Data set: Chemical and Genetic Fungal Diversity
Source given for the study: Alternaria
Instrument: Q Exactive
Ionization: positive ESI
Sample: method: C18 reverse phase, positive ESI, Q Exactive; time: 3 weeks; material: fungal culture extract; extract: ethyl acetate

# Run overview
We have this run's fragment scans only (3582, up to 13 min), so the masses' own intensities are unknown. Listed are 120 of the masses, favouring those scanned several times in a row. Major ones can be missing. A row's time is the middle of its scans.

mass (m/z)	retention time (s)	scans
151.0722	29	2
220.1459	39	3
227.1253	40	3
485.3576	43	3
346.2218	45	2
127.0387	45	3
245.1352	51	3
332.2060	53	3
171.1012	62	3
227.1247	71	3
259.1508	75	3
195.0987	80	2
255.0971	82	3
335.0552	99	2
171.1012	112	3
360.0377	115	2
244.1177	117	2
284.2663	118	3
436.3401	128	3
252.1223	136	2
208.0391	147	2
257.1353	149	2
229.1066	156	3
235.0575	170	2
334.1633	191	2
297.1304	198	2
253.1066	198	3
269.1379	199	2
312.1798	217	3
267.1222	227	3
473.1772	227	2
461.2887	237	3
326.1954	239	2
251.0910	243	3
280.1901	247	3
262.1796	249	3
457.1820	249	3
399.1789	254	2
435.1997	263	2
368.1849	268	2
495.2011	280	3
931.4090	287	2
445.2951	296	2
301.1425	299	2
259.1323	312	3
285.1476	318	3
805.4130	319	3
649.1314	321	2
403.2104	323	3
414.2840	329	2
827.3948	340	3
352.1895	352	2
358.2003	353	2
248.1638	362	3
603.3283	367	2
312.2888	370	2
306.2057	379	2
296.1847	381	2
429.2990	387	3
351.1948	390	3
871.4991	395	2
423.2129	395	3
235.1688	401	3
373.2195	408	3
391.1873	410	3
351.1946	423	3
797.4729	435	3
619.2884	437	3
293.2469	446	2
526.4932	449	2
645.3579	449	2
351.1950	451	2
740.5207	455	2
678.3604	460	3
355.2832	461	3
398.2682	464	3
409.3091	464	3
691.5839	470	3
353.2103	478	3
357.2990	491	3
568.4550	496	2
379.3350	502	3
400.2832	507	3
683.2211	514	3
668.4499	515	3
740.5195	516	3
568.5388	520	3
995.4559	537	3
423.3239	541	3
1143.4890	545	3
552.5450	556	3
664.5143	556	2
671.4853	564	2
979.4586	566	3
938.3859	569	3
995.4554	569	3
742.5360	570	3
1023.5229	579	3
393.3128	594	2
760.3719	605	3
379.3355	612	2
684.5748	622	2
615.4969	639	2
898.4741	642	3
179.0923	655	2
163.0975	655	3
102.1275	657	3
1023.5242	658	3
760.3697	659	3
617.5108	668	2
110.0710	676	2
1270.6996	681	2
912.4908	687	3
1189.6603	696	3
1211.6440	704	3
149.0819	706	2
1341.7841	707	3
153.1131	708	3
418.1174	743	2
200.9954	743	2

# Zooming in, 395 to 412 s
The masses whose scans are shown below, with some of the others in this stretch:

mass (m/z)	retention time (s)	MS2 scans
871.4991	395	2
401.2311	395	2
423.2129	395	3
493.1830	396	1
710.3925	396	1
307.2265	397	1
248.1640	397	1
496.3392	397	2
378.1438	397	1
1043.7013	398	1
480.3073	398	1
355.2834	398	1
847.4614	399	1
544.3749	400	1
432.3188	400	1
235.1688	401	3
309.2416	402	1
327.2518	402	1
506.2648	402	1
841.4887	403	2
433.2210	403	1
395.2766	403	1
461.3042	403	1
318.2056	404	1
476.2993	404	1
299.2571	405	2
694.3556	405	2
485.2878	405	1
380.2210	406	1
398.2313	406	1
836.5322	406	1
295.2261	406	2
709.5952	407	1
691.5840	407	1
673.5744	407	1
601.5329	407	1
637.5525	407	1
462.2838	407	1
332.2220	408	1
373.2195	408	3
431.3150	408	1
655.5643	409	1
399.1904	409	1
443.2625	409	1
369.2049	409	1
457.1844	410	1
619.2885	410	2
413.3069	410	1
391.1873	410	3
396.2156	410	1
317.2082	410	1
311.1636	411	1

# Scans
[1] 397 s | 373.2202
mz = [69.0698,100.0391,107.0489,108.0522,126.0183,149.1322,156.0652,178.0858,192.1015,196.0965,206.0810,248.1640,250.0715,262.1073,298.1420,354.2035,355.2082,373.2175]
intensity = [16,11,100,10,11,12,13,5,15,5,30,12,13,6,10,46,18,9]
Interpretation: Low-mass fragments fit 156.0652 C7H10NO3+, 149.1322 C11H17+, 126.0183 C5H4NO3+, 107.0489 C7H7O+, 100.0391 C4H6NO2+, 69.0698 C5H9+.

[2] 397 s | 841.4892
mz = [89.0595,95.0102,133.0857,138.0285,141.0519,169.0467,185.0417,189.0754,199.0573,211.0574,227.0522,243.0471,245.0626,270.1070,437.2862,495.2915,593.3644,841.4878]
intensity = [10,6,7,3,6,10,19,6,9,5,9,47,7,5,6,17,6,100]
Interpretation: Likely Roselipin 2B, CCC(C)CC(C)CC(C)C(OC1OC(COC(C)=O)C(O)C(O)C1O)C(C)C=C(C)C(O)C(C)C=C(C)C(O)C(C)C=C(C)C(=O)OCC(O)C(O)C(O)CO or a close isomer (C42H74O15, [M+Na]+). Estimated probability 0.73.
Peaks:
  m/z 841.4878 C42H74NaO15+ precursor
  m/z 593.3644 C31H54NaO9+
  m/z 495.2915 C25H44NaO8+
  m/z 437.2862 C23H42NaO6+
  m/z 245.0626 C8H14NaO7+
  m/z 243.0471 C8H12NaO7+
  m/z 227.0522 C8H12NaO6+
  m/z 211.0574 C8H12NaO5+
  m/z 199.0573 C7H12NaO5+
  m/z 189.0754 C8H13O5+
  m/z 185.0417 C6H10NaO5+
  m/z 169.0467 C6H10NaO4+
  m/z 141.0519 C5H10NaO3+
  m/z 133.0857 C6H13O3+
  m/z 95.0102 C3H4NaO2+
  m/z 89.0595 C4H9O2+

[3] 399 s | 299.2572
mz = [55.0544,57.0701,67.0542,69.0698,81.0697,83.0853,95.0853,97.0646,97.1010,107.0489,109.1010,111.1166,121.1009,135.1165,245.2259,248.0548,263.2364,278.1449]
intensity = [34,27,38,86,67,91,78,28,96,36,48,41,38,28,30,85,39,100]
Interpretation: Ion formula C18H35O3+; adduct and structure open. Estimated probability 1.00.
Structure candidates for C18H34O3 [M+H]+, most likely first:
  FA 18:1+1O, CCCCCCCCC1OC1CCCCCCCC(=O)O 0.07
  not listed 0.93
Peaks:
  m/z 263.2364 C18H31O+ loss of 2 H2O
  m/z 245.2259 C18H29+ loss of 3 H2O
  m/z 135.1165 C10H15+
  m/z 121.1009 C9H13+
  m/z 111.1166 C8H15+ loss of C10H20O3
  m/z 109.1010 C8H13+ loss of C10H22O3
  m/z 107.0489 C7H7O+
  m/z 97.1010 C7H13+
  m/z 97.0646 C6H9O+
  m/z 95.0853 C7H11+
  m/z 83.0853 C6H11+
  m/z 81.0697 C6H9+
  m/z 69.0698 C5H9+
  m/z 67.0542 C5H7+
  m/z 57.0701 C4H9+
  m/z 55.0544 C4H7+

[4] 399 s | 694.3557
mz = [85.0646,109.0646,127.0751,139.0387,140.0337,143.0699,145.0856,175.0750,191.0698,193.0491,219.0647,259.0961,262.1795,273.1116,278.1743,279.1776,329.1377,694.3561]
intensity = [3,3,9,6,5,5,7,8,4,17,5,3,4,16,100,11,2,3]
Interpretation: Low-mass fragments fit 145.0856 C7H13O3+, 140.0337 C6H6NO3+, 139.0387 C7H7O3+, 127.0751 C7H11O2+. Tentative formulas, best first: C39H52NO10+, score 0.23.

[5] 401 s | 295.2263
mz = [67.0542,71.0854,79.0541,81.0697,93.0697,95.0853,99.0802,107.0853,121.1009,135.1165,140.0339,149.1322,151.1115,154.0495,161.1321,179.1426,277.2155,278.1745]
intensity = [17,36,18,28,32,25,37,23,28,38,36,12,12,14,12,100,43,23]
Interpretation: FA 18:3;O, C18H30O3, [M+H]+ (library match). Class: fatty acid.
Peaks:
  m/z 277.2155 C18H29O2+ loss of H2O
  m/z 179.1426 C12H19O+ loss of C6H12O2
  m/z 161.1321 C12H17+ loss of C6H14O3
  m/z 151.1115 C10H15O+ loss of C8H16O2
  m/z 149.1322 C11H17+ loss of C7H14O3
  m/z 135.1165 C10H15+ loss of C8H16O3
  m/z 121.1009 C9H13+ loss of C9H18O3
  m/z 107.0853 C8H11+ loss of C10H20O3
  m/z 99.0802 C6H11O+ loss of C12H20O2
  m/z 95.0853 C7H11+
  m/z 93.0697 C7H9+
  m/z 81.0697 C6H9+
  m/z 79.0541 C6H7+
  m/z 71.0854 C5H11+
  m/z 67.0542 C5H7+

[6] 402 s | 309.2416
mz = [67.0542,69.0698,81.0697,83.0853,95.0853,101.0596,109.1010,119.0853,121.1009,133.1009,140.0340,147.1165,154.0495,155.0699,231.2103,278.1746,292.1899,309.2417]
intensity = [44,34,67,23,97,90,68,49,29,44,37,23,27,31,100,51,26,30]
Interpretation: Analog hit: FA 18:2 | [M+H-H2O]+ | delta +46.0055 | +CH2O2. That gives C19H33O3+. The link is tentative.
Peaks:
  m/z 309.2417 C19H33O3+ precursor
  m/z 155.0699 C8H11O3+ loss of C11H22
  m/z 147.1165 C11H15+ loss of C8H18O3
  m/z 133.1009 C10H13+ loss of C9H20O3
  m/z 121.1009 C9H13+ loss of C10H20O3
  m/z 119.0853 C9H11+ loss of C10H22O3
  m/z 109.1010 C8H13+
  m/z 101.0596 C5H9O2+
  m/z 95.0853 C7H11+
  m/z 83.0853 C6H11+
  m/z 81.0697 C6H9+
  m/z 69.0698 C5H9+
  m/z 67.0542 C5H7+

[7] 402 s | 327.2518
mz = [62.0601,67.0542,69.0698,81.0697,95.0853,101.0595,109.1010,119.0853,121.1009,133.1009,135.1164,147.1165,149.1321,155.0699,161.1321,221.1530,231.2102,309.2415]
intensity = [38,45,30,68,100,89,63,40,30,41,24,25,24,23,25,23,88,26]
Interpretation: Ion C19H35O4+, likely [M+H]+ of C19H34O4; structure open. Estimated probability 0.82. Class: Fatty Acyls.
Peaks:
  m/z 309.2415 C19H33O3+ loss of H2O
  m/z 231.2102 C17H27+
  m/z 161.1321 C12H17+
  m/z 155.0699 C8H11O3+ loss of C11H24O
  m/z 149.1321 C11H17+ loss of C8H18O4
  m/z 147.1165 C11H15+
  m/z 135.1164 C10H15+ loss of C9H20O4
  m/z 133.1009 C10H13+
  m/z 121.1009 C9H13+
  m/z 119.0853 C9H11+
  m/z 109.1010 C8H13+
  m/z 101.0595 C5H9O2+
  m/z 95.0853 C7H11+
  m/z 81.0697 C6H9+
  m/z 69.0698 C5H9+
  m/z 67.0542 C5H7+

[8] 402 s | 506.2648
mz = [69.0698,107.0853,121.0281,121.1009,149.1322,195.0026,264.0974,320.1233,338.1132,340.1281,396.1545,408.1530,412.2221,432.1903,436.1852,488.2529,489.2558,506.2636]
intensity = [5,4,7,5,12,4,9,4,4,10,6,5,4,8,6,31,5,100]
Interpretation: Low-mass fragments fit 149.1322 C11H17+, 121.1009 C9H13+, 107.0853 C8H11+, 69.0698 C5H9+. Tentative formulas, best first: C29H36N3O5+, score 0.19.

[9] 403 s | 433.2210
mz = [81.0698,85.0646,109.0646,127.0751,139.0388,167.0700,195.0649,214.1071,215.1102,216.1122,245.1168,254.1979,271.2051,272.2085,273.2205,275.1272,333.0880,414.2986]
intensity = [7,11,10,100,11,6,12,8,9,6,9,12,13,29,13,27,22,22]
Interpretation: Ion C24H33O7+, likely [M+H]+ of C24H32O7; structure open. Estimated probability 0.84.
Peaks:
  m/z 275.1272 C16H19O4+ loss of C8H14O3
  m/z 273.2205 C19H29O+ loss of C5H4O6
  m/z 271.2051 C19H27O+ loss of C5H6O6
  m/z 245.1168 C15H17O3+ loss of C9H16O4
  m/z 195.0649 C10H11O4+
  m/z 167.0700 C9H11O3+
  m/z 139.0388 C7H7O3+
  m/z 127.0751 C7H11O2+
  m/z 109.0646 C7H9O+
  m/z 85.0646 C5H9O+
  m/z 81.0698 C6H9+

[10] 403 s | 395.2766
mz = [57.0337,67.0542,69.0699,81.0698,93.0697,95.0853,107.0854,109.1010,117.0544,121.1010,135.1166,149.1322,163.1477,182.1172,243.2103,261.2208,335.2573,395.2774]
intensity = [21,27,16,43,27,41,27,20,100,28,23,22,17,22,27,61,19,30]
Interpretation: Ion C23H39O5+, likely [M+H]+ of C23H38O5; structure open. Estimated probability 0.93. Class: Glycerolipids.
Peaks:
  m/z 395.2774 C23H39O5+ precursor
  m/z 335.2573 C21H35O3+ loss of C2H4O2
  m/z 261.2208 C18H29O+ loss of C5H10O4
  m/z 243.2103 C18H27+ loss of C5H12O5
  m/z 163.1477 C12H19+
  m/z 149.1322 C11H17+
  m/z 135.1166 C10H15+
  m/z 121.1010 C9H13+
  m/z 117.0544 C5H9O3+
  m/z 109.1010 C8H13+
  m/z 107.0854 C8H11+
  m/z 95.0853 C7H11+
  m/z 93.0697 C7H9+
  m/z 81.0698 C6H9+
  m/z 69.0699 C5H9+
  m/z 67.0542 C5H7+
  m/z 57.0337 C3H5O+

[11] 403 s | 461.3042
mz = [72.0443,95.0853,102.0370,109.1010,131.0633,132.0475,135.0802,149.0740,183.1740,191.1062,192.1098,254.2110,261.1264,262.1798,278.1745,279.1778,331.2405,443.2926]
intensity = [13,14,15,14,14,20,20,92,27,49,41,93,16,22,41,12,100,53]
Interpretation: Ion C23H45N2O5S+, likely [M+H]+ of C23H44N2O5S; structure open. Estimated probability 0.92.
Structure candidates for C23H44N2O5S [M+H]+, most likely first:
  CCCCCCCCCCCC(=O)N(CCC(=O)NCCS)C(=O)C(O)C(C)(C)CO 0.24
  CCCCCCCCCCCC(=O)SCCNC(=O)CCNC(=O)C(O)C(C)(C)CO (in silico) 0.07
  not listed 0.69
Peaks:
  m/z 443.2926 C23H43N2O4S+ loss of H2O
  m/z 331.2405 C17H35N2O2S+ loss of C6H10O3
  m/z 261.1264 C11H21N2O3S+
  m/z 254.2110 C15H28NO2+
  m/z 191.1062 C12H15O2+
  m/z 183.1740 C12H23O+
  m/z 149.0740 C5H13N2OS+
  m/z 135.0802 C9H11O+
  m/z 132.0475 C5H10NOS+
  m/z 131.0633 C5H11N2S+
  m/z 109.1010 C8H13+
  m/z 102.0370 C4H8NS+
  m/z 95.0853 C7H11+
  m/z 72.0443 C3H6NO+

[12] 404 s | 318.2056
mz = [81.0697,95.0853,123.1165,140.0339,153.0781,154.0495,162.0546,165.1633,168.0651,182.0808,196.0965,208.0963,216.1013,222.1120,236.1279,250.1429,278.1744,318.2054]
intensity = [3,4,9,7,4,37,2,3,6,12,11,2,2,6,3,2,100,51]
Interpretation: Ion formula C19H28NO3+; adduct and structure open. Estimated probability 1.00.
Peaks:
  m/z 318.2054 C19H28NO3+ precursor
  m/z 278.1744 C16H24NO3+ loss of C3H4
  m/z 222.1120 C12H16NO3+ loss of C7H12
  m/z 196.0965 C10H14NO3+ loss of C9H14
  m/z 182.0808 C9H12NO3+ loss of C10H16
  m/z 168.0651 C8H10NO3+ loss of C11H18
  m/z 154.0495 C7H8NO3+ loss of C12H20
  m/z 140.0339 C6H6NO3+ loss of C13H22
  m/z 123.1165 C9H15+ loss of C10H13NO3

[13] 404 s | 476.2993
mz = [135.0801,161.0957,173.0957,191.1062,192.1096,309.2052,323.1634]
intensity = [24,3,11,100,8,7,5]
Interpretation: [M+NH4]+ of C27H38O6, probably CCCCOCCOCC(O)COc1ccc(C(C)(C)c2ccc(OCC3CO3)cc2)cc1. Estimated probability 0.78. Class: Benzene and substituted derivatives.
Structure candidates for C27H38O6 [M+NH4]+, most likely first:
  CCCCOCCOCC(O)COc1ccc(C(C)(C)c2ccc(OCC3CO3)cc2)cc1 0.78
  not listed 0.22
Peaks:
  m/z 309.2052 C18H29O4+ loss of C9H13NO2
  m/z 191.1062 C12H15O2+
  m/z 173.0957 C12H13O+
  m/z 135.0801 C9H11O+

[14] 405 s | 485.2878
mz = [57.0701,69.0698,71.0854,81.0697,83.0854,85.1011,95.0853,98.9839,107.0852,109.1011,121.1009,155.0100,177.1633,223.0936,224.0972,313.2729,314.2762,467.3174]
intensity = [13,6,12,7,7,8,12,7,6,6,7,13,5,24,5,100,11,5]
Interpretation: A weak lead: LPG 16:0, C22H45O9P, [M+H]+. Estimated probability 0.66.
Peaks:
  m/z 313.2729 C19H37O3+ loss of C3H9O6P
  m/z 177.1633 C13H21+
  m/z 155.0100 C3H8O5P+
  m/z 121.1009 C9H13+
  m/z 109.1011 C8H13+
  m/z 107.0852 C8H11+
  m/z 98.9839 H4O4P+
  m/z 95.0853 C7H11+
  m/z 85.1011 C6H13+
  m/z 83.0854 C6H11+
  m/z 81.0697 C6H9+
  m/z 71.0854 C5H11+
  m/z 69.0698 C5H9+
  m/z 57.0701 C4H9+

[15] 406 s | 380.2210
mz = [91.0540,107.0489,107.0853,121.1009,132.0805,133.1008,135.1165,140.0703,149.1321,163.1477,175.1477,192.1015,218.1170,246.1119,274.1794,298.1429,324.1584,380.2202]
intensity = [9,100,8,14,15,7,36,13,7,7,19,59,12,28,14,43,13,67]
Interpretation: Ion C24H30NO3+, likely [M+H]+ of C24H29NO3; structure open. Estimated probability 0.81.
Peaks:
  m/z 380.2202 C24H30NO3+ precursor
  m/z 324.1584 C20H22NO3+ loss of C4H8
  m/z 298.1429 C18H20NO3+ loss of C6H10
  m/z 274.1794 C17H24NO2+ loss of C7H6O
  m/z 246.1119 C14H16NO3+ loss of C10H14
  m/z 218.1170 C13H16NO2+ loss of C11H14O
  m/z 192.1015 C11H14NO2+ loss of C13H16O
  m/z 175.1477 C13H19+
  m/z 163.1477 C12H19+
  m/z 149.1321 C11H17+
  m/z 140.0703 C7H10NO2+
  m/z 135.1165 C10H15+
  m/z 133.1008 C10H13+
  m/z 132.0805 C9H10N+
  m/z 121.1009 C9H13+
  m/z 107.0853 C8H11+
  m/z 107.0489 C7H7O+
  m/z 91.0540 C7H7+

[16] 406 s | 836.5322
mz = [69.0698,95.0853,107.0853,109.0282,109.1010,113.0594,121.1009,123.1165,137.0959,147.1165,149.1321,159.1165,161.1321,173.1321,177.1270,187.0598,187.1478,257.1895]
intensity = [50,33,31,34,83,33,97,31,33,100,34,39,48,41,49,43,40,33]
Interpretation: Comes out with scan 2, and together they fit one molecule, C42H74O15, as [M+Na]+ there and [M+NH4]+ here. That would make the ion C42H78NO15+.
Structure candidates for C42H74O15 [M+NH4]+, most likely first:
  Roselipin 2B, CCC(C)CC(C)CC(C)C(OC1OC(COC(C)=O)C(O)C(O)C1O)C(C)C=C(C)C(O)C(C)C=C(C)C(O)C(C)C=C(C)C(=O)OCC(O)C(O)C(O)CO 0.44
  CCC(C)CC(C)CC(C)C(OC1OC(COC(C)=O)C(O)C(O)C1O)C(C)C=C(C)CC(C)(O)C=C(C)C(O)C(C)C=C(C)C(=O)OCC(O)C(O)C(O)CO 0.09
  not listed 0.47
Peaks:
  m/z 257.1895 C18H25O+
  m/z 187.1478 C14H19+
  m/z 187.0598 C8H11O5+
  m/z 177.1270 C12H17O+
  m/z 173.1321 C13H17+
  m/z 161.1321 C12H17+
  m/z 159.1165 C12H15+
  m/z 149.1321 C11H17+
  m/z 147.1165 C11H15+
  m/z 137.0959 C9H13O+
  m/z 123.1165 C9H15+
  m/z 121.1009 C9H13+
  m/z 113.0594 C6H9O2+
  m/z 109.1010 C8H13+
  m/z 109.0282 C6H5O2+
  m/z 107.0853 C8H11+
  m/z 95.0853 C7H11+
  m/z 69.0698 C5H9+

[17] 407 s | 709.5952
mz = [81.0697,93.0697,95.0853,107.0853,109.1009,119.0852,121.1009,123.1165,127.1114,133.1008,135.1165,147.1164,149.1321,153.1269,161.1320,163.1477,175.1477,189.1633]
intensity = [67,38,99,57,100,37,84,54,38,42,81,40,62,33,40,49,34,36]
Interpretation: Tentative formulas, best first: C43H81O7+, score 0.85. Top candidate: [M+H]+ of C43H80O7. If C43H81O7+: assigned ions: 189.1633 C14H21+, 175.1477 C13H19+, 163.1477 C12H19+, 161.1320 C12H17+, 153.1269 C10H17O+, 149.1321 C11H17+, 147.1164 C11H15+, 135.1165 C10H15+, 133.1008 C10H13+, 127.1114 C8H15O+, 123.1165 C9H15+, 121.1009 C9H13+, 119.0852 C9H11+, 109.1009 C8H13+, 107.0853 C8H11+, 95.0853 C7H11+, 93.0697 C7H9+, 81.0697 C6H9+.

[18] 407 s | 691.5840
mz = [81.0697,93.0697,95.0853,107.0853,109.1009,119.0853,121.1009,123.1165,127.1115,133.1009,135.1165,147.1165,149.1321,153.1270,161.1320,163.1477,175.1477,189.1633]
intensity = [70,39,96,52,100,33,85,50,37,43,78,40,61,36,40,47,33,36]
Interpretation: Tentative formulas, best first: C43H79O6+, score 0.60. Top candidate: [M+H]+ of C43H78O6. If C43H79O6+: fragment formulas: 189.1633 C14H21+, 175.1477 C13H19+, 163.1477 C12H19+, 161.1320 C12H17+, 153.1270 C10H17O+, 149.1321 C11H17+, 147.1165 C11H15+, 135.1165 C10H15+, 133.1009 C10H13+, 127.1115 C8H15O+, 123.1165 C9H15+, 121.1009 C9H13+, 119.0853 C9H11+, 109.1009 C8H13+, 107.0853 C8H11+, 95.0853 C7H11+, 93.0697 C7H9+, 81.0697 C6H9+. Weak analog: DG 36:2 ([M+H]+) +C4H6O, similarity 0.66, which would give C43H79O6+.

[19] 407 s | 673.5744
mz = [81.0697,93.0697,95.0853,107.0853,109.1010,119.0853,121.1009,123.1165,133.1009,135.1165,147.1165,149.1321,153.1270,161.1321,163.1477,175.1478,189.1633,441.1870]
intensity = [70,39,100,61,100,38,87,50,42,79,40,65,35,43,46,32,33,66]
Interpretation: Tentative formulas, best first: C43H77O5+, score 0.79. Top candidate: [M+H]+ of C43H76O5. If C43H77O5+: assigned ions: 189.1633 C14H21+, 175.1478 C13H19+, 163.1477 C12H19+, 161.1321 C12H17+, 153.1270 C10H17O+, 149.1321 C11H17+, 147.1165 C11H15+, 135.1165 C10H15+, 133.1009 C10H13+, 123.1165 C9H15+, 121.1009 C9H13+, 119.0853 C9H11+, 109.1010 C8H13+, 107.0853 C8H11+, 95.0853 C7H11+, 93.0697 C7H9+, 81.0697 C6H9+.

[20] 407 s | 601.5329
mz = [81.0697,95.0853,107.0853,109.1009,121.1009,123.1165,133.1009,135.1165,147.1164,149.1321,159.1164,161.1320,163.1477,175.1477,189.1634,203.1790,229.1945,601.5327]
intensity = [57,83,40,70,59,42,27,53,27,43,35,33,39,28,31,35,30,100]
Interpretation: Tentative formulas, best first: C43H69O+, score 0.87. Top candidate: [M+H]+ of C43H68O. If C43H69O+: fragments: 229.1945 C17H25+, 203.1790 C15H23+, 189.1634 C14H21+, 175.1477 C13H19+, 163.1477 C12H19+, 161.1320 C12H17+, 159.1164 C12H15+, 149.1321 C11H17+, 147.1164 C11H15+, 135.1165 C10H15+, 133.1009 C10H13+, 123.1165 C9H15+, 121.1009 C9H13+, 109.1009 C8H13+, 107.0853 C8H11+, 95.0853 C7H11+, 81.0697 C6H9+.

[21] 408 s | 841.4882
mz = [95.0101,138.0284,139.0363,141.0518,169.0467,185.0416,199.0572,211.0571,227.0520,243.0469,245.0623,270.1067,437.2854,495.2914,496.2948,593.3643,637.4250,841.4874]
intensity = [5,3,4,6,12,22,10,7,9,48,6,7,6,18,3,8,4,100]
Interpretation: Likely Roselipin 2B, CCC(C)CC(C)CC(C)C(OC1OC(COC(C)=O)C(O)C(O)C1O)C(C)C=C(C)C(O)C(C)C=C(C)C(O)C(C)C=C(C)C(=O)OCC(O)C(O)C(O)CO or a close isomer (C42H74O15, [M+Na]+). Estimated probability 0.74.
Peaks:
  m/z 841.4874 C42H74NaO15+ precursor
  m/z 637.4250 C34H62NaO9+
  m/z 593.3643 C31H54NaO9+
  m/z 495.2914 C25H44NaO8+
  m/z 437.2854 C23H42NaO6+
  m/z 245.0623 C8H14NaO7+
  m/z 243.0469 C8H12NaO7+
  m/z 227.0520 C8H12NaO6+
  m/z 211.0571 C8H12NaO5+
  m/z 199.0572 C7H12NaO5+
  m/z 185.0416 C6H10NaO5+
  m/z 169.0467 C6H10NaO4+
  m/z 141.0518 C5H10NaO3+
  m/z 139.0363 C5H8NaO3+
  m/z 95.0101 C3H4NaO2+

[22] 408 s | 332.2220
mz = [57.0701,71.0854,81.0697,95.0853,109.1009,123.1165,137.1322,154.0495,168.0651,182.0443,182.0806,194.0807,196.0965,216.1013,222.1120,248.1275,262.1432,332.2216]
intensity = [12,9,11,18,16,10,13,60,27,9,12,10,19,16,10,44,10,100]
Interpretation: Ion formula probably C20H30NO3+. Estimated probability 0.78.
Peaks:
  m/z 332.2216 C20H30NO3+ precursor
  m/z 262.1432 C15H20NO3+ loss of C5H10
  m/z 248.1275 C14H18NO3+ loss of C6H12
  m/z 222.1120 C12H16NO3+ loss of C8H14
  m/z 216.1013 C13H14NO2+ loss of C7H16O
  m/z 196.0965 C10H14NO3+ loss of C10H16
  m/z 194.0807 C10H12NO3+ loss of C10H18
  m/z 182.0806 C9H12NO3+ loss of C11H18
  m/z 168.0651 C8H10NO3+ loss of C12H20
  m/z 154.0495 C7H8NO3+ loss of C13H22
  m/z 137.1322 C10H17+ loss of C10H13NO3
  m/z 123.1165 C9H15+
  m/z 109.1009 C8H13+
  m/z 95.0853 C7H11+
  m/z 81.0697 C6H9+
  m/z 71.0854 C5H11+
  m/z 57.0701 C4H9+

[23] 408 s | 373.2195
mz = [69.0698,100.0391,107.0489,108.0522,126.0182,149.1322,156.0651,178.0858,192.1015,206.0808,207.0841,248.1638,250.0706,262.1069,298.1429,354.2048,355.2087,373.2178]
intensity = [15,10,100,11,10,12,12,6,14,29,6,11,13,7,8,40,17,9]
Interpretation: Ion formula probably C22H30NO4+. What was isolated is the M+1 isotope of that ion. Estimated probability 0.73.

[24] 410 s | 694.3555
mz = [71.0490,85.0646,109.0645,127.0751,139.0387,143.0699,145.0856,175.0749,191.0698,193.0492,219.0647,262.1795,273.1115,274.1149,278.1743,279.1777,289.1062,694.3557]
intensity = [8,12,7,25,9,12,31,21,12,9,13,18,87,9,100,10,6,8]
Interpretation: Low-mass fragments fit 145.0856 C7H13O3+, 143.0699 C7H11O3+, 139.0387 C7H7O3+, 127.0751 C7H11O2+, 109.0645 C7H9O+, 85.0646 C5H9O+, 71.0490 C4H7O+.

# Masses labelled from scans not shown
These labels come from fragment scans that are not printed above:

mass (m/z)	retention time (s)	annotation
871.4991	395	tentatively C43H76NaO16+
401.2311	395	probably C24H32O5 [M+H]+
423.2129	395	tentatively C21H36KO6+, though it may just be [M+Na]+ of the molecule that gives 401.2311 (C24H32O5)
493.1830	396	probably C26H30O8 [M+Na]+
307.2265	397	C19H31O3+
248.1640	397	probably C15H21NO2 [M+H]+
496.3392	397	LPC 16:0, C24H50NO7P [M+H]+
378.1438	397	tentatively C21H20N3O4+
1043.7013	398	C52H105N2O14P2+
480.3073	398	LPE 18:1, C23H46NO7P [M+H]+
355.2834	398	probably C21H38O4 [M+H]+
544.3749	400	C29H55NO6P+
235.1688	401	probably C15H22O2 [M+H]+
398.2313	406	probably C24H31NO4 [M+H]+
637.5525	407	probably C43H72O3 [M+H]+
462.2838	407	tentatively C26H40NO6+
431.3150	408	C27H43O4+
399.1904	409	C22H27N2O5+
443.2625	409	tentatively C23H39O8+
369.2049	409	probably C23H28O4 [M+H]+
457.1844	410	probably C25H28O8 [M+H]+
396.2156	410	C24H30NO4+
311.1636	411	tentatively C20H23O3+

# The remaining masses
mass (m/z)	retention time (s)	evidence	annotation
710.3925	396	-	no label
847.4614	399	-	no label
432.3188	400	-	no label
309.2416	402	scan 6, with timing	probably [M+H-H2O]+ of the molecule that gives 327.2518 (C19H34O4)
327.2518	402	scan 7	probably C19H34O4 [M+H]+
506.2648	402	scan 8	no label
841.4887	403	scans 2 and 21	likely Roselipin 2B or an isomer, C42H74O15 [M+Na]+
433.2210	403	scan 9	probably C24H32O7 [M+H]+
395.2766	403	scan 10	probably C23H38O5 [M+H]+
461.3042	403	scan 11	probably C23H44N2O5S [M+H]+
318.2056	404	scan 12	C19H28NO3+
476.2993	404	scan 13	likely CCCCOCCOCC(O)COc1ccc(C(C)(C)c2ccc(OCC3CO3)cc2)cc1, C27H38O6 [M+NH4]+, usually a lab contaminant
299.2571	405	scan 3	C18H35O3+
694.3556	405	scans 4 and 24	no label
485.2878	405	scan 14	tentatively LPG 16:0, C22H45O9P [M+H]+
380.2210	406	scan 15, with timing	probably [M+H-H2O]+ of the molecule that gives 398.2313 (C24H31NO4)
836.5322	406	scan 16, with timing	probably [M+NH4]+ of the molecule that gives 841.4887 (likely Roselipin 2B or an isomer)
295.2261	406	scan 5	putatively FA 18:3;O, C18H30O3 [M+H]+
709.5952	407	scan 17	no label
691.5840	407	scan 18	no label
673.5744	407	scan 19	no label
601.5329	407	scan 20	no label
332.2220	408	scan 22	tentatively C20H30NO3+
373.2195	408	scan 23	perhaps an isotope peak of C22H30NO4+
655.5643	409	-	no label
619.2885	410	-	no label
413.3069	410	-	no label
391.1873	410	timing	probably [M+Na]+ of the molecule that gives 369.2049 (C23H28O4)
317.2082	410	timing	probably [M+Na]+ of the molecule that gives 295.2261 (putatively FA 18:3;O)

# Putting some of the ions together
- At 402 s, 2 masses probably come from one molecule, C19H34O4: 327.2518 [M+H]+ and 309.2416 [M+H-H2O]+.
- At 403 s, 2 masses probably come from one molecule, likely Roselipin 2B or an isomer (C42H74O15): 841.4887 [M+Na]+ and 836.5322 [M+NH4]+.
- At 406 s, 2 masses probably come from one molecule, C24H31NO4: 398.2313 [M+H]+ and 380.2210 [M+H-H2O]+.
- At 406 s, 2 masses probably come from one molecule, putatively FA 18:3;O (C18H30O3): 295.2261 [M+H]+ and 317.2082 [M+Na]+.
- At 409 s, 2 masses probably come from one molecule, C23H28O4: 369.2049 [M+H]+ and 391.1873 [M+Na]+.